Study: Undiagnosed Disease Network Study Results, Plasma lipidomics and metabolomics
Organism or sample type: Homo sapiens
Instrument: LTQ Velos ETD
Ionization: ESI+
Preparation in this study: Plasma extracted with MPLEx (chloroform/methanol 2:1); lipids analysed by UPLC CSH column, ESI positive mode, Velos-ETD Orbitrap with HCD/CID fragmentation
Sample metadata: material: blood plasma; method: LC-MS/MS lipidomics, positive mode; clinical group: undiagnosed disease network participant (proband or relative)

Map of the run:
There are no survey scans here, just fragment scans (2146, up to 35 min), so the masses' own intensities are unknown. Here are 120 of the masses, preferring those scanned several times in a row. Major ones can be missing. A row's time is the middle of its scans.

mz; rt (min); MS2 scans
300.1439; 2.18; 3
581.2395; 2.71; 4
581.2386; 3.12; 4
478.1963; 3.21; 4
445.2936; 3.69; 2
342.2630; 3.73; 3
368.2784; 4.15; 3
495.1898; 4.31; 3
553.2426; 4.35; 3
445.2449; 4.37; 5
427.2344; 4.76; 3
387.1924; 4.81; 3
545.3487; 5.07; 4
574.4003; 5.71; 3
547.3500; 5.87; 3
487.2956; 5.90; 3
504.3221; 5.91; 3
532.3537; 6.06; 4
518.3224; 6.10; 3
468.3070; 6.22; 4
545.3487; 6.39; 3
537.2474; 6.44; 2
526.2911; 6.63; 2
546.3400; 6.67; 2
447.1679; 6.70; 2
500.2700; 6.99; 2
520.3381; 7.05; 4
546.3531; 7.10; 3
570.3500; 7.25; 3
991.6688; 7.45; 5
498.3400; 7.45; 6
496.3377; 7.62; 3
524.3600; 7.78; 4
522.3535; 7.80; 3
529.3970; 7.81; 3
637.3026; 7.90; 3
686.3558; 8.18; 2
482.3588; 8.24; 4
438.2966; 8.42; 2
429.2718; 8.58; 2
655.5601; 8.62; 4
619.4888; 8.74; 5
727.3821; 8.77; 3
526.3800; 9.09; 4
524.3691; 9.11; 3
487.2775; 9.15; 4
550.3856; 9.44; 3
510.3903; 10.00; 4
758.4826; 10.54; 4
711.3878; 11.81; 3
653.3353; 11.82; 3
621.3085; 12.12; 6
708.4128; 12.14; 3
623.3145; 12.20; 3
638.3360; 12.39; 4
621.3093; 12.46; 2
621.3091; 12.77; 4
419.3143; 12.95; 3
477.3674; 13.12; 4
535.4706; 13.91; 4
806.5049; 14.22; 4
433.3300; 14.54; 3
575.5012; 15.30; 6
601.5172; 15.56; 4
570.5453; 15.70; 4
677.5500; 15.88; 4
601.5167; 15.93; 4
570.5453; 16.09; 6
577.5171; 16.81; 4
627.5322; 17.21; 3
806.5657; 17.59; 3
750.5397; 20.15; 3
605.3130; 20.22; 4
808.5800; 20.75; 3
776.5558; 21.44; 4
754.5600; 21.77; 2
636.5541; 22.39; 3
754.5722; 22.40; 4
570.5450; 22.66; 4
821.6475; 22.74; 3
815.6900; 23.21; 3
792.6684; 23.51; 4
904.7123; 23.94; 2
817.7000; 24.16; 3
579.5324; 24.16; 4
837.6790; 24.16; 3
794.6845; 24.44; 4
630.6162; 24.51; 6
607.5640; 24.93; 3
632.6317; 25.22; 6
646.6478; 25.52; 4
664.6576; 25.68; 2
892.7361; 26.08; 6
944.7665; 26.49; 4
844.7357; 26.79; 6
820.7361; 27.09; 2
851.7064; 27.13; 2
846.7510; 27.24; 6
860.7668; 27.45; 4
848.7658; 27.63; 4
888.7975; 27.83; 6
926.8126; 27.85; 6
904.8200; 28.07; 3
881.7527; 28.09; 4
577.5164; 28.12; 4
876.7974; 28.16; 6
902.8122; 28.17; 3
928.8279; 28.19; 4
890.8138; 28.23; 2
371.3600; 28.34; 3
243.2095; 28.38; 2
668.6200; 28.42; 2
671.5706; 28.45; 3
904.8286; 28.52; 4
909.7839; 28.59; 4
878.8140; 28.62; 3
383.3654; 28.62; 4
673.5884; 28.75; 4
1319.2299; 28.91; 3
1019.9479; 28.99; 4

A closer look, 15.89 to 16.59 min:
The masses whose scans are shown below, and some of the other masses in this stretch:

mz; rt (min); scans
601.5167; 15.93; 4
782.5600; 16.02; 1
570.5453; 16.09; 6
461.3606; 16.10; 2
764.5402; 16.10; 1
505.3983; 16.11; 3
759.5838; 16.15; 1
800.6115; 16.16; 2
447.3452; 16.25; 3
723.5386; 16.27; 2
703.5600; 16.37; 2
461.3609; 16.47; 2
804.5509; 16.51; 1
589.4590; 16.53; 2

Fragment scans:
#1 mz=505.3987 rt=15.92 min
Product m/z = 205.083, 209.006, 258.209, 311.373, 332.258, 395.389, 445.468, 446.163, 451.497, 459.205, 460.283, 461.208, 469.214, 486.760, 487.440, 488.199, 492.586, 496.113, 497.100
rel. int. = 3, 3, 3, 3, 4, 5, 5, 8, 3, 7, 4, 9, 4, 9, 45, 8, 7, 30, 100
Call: Ion formula probably C30H53N2O4+. This scan alone may not settle the call. Some main peaks are unassigned, so the spectrum may be mixed.

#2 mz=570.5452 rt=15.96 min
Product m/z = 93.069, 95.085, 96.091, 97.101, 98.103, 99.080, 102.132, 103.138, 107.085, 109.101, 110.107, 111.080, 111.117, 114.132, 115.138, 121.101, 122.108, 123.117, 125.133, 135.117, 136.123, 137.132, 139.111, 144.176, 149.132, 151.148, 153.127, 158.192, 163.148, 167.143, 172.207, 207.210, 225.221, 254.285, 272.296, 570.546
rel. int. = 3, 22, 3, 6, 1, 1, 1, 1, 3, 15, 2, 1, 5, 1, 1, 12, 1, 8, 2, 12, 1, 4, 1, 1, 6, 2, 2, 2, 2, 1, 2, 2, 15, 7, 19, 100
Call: Low-mass fragments fit 163.148 C12H19+, 153.127 C10H17O+, 151.148 C11H19+, 149.132 C11H17+, 137.132 C10H17+, 135.117 C10H15+, 125.133 C9H17+, 123.117 C9H15+, 121.101 C9H13+, 111.117 C8H15+, 109.101 C8H13+, 107.085 C8H11+, 97.101 C7H13+, 95.085 C7H11+, 93.069 C7H9+.

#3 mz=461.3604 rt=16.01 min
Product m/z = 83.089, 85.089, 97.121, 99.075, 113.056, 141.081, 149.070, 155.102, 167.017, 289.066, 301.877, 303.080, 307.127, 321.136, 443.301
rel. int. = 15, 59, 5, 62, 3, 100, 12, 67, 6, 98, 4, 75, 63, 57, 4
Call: Ion formula probably C29H49O4+. This scan alone may not settle the call. Some main peaks are unassigned, so the spectrum may be mixed.

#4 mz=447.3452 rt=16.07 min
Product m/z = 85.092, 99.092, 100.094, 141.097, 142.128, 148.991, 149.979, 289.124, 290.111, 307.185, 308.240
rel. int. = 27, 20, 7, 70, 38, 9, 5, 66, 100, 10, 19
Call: The ion is C28H47O4+. This scan alone may not settle the call. Some main peaks are unassigned, so the spectrum may be mixed.

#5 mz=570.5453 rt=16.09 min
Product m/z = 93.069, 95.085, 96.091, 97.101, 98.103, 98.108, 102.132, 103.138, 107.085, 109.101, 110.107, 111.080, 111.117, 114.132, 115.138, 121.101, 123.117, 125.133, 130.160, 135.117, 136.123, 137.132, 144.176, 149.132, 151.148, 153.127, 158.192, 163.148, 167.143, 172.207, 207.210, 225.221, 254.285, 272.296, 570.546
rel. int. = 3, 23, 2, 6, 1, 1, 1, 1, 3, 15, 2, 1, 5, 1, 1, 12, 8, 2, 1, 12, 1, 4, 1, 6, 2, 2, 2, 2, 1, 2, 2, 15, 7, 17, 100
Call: Low-mass fragments fit 163.148 C12H19+, 153.127 C10H17O+, 151.148 C11H19+, 149.132 C11H17+, 137.132 C10H17+, 135.117 C10H15+, 125.133 C9H17+, 123.117 C9H15+, 121.101 C9H13+, 111.117 C8H15+, 109.101 C8H13+, 107.085 C8H11+, 97.101 C7H13+, 95.085 C7H11+, 93.069 C7H9+.

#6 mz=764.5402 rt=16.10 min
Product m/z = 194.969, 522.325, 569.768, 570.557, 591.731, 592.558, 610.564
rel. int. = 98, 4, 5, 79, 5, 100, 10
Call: A weak lead: PS 34:0, C40H78NO10P, [M+H]+. This scan alone may not settle the call. (p = 0.68).
Assigned peaks:
  194.969 = C4H4O7P+

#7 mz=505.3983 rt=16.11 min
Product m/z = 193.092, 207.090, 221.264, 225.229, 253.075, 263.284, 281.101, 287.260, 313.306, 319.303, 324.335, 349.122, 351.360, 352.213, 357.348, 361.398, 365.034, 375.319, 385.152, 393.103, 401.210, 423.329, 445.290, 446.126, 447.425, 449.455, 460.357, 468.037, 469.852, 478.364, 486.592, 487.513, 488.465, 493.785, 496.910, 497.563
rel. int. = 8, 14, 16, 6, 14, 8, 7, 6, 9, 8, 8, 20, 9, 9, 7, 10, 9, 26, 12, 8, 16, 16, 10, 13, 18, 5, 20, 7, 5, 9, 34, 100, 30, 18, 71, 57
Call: The ion is C30H53N2O4+. This scan alone may not settle the call. Some main peaks are unassigned, so the spectrum may be mixed.

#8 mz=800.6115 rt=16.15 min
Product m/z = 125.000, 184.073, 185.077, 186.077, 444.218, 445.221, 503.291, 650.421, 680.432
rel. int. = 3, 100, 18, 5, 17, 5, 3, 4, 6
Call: Ion formula probably C45H87NO8P+. (p = 0.89). Class: Glycerophospholipids.
Assigned peaks:
  184.073 = C5H15NO4P+

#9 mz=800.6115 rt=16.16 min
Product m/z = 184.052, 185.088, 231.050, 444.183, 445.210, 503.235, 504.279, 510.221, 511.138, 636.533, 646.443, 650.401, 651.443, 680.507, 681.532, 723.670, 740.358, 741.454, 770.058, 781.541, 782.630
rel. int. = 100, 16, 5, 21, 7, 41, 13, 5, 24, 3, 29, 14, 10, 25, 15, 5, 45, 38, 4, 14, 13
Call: Ion formula probably C45H87NO8P+. This scan alone may not settle the call.

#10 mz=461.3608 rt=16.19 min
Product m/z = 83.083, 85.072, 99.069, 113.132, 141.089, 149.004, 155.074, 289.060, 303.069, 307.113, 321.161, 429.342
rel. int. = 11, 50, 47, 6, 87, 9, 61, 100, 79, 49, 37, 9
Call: Ion formula probably C29H49O4+. This scan alone may not settle the call. Some main peaks are unassigned, so the spectrum may be mixed.

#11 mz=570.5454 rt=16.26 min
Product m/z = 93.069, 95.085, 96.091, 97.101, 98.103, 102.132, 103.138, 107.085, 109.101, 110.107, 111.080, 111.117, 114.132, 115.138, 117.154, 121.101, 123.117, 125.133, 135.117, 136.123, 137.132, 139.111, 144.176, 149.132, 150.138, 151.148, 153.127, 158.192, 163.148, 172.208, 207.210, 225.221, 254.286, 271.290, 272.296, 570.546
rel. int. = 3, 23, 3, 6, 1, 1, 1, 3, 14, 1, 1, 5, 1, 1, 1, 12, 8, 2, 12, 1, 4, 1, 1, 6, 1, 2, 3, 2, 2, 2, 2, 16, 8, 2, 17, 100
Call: Low-mass fragments fit 163.148 C12H19+, 153.127 C10H17O+, 151.148 C11H19+, 149.132 C11H17+, 139.111 C9H15O+, 137.132 C10H17+, 135.117 C10H15+, 125.133 C9H17+, 123.117 C9H15+, 121.101 C9H13+, 111.117 C8H15+, 111.080 C7H11O+, 109.101 C8H13+, 107.085 C8H11+, 97.101 C7H13+, 95.085 C7H11+, 93.069 C7H9+.

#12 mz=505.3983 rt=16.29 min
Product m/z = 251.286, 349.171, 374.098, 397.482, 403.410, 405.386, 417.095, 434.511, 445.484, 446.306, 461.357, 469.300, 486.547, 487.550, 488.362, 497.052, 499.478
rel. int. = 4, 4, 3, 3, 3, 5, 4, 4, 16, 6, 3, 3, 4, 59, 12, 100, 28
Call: Ion formula probably C30H53N2O4+. This scan alone may not settle the call. Some main peaks are unassigned, so the spectrum may be mixed.

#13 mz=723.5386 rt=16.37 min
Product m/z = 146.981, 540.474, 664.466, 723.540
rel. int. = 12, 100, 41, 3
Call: A weak lead: SM 34:2;O2, C39H77N2O6P, [M+Na]+. (p = 0.55).
Assigned peaks:
  723.540 = C39H77N2NaO6P+ (precursor)
  664.466 = C36H68NNaO6P+ (loss of C3H9N)
  540.474 = C34H63NNaO2+
  146.981 = C2H5NaO4P+

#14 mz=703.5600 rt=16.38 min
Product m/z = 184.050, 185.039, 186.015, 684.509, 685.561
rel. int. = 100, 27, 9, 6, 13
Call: Ranked ion formulas (unconfirmed): C40H80O7P+ 0.24.

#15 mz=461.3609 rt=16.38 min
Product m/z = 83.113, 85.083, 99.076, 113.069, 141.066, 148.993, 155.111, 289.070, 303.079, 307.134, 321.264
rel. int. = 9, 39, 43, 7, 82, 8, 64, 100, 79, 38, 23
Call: Ion formula probably C29H49O4+. This scan alone may not settle the call. Some main peaks are unassigned, so the spectrum may be mixed.

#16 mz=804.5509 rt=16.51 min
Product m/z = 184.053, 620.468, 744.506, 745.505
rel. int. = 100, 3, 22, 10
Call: C46H79NO8P+; most likely C46H78NO8P as [M+H]+. No structure assigned. (p = 0.79). Class: Glycerophospholipids. This scan alone may not settle the call.
Assigned peaks:
  744.506 = C44H73O7P+•

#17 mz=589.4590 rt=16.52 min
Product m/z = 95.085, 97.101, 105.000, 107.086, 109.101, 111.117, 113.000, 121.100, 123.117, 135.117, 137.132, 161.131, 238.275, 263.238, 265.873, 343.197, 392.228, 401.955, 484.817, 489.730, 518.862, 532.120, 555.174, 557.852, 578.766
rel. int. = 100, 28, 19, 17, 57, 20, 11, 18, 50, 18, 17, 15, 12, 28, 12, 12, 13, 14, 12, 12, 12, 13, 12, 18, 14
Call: Ranked ion formulas (unconfirmed): C40H61O3+ 0.53. Under C40H61O3+: fragment formulas: 137.132 C10H17+, 135.117 C10H15+, 123.117 C9H15+, 121.100 C9H13+, 111.117 C8H15+, 109.101 C8H13+, 107.086 C8H11+, 97.101 C7H13+, 95.085 C7H11+.

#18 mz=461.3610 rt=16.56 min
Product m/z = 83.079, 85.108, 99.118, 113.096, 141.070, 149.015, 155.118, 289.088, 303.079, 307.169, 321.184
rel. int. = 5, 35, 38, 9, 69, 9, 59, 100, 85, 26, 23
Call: The ion is C29H49O4+. This scan alone may not settle the call. Some main peaks are unassigned, so the spectrum may be mixed.

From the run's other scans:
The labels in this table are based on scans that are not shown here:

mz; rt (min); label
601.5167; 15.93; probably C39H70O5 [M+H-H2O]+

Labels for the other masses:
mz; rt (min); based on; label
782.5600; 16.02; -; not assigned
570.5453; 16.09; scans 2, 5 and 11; not assigned
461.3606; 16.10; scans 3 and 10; tentatively C29H49O4+ (the spectrum may be mixed)
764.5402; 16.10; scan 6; tentatively PS 34:0, C40H78NO10P [M+H]+
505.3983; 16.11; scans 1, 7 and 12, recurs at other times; tentatively C30H53N2O4+ (the spectrum may be mixed) (perhaps background, or a peak's tail)
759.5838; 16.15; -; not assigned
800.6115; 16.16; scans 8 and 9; tentatively C45H87NO8P+
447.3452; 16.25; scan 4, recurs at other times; probably C28H47O4+ (the spectrum may be mixed) (perhaps background, or a peak's tail)
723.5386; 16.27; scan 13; tentatively SM 34:2;O2, C39H77N2O6P [M+Na]+
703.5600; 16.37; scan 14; not assigned
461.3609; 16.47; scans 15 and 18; tentatively C29H49O4+ (the spectrum may be mixed)
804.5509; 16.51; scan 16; probably C46H78NO8P [M+H]+
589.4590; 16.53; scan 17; not assigned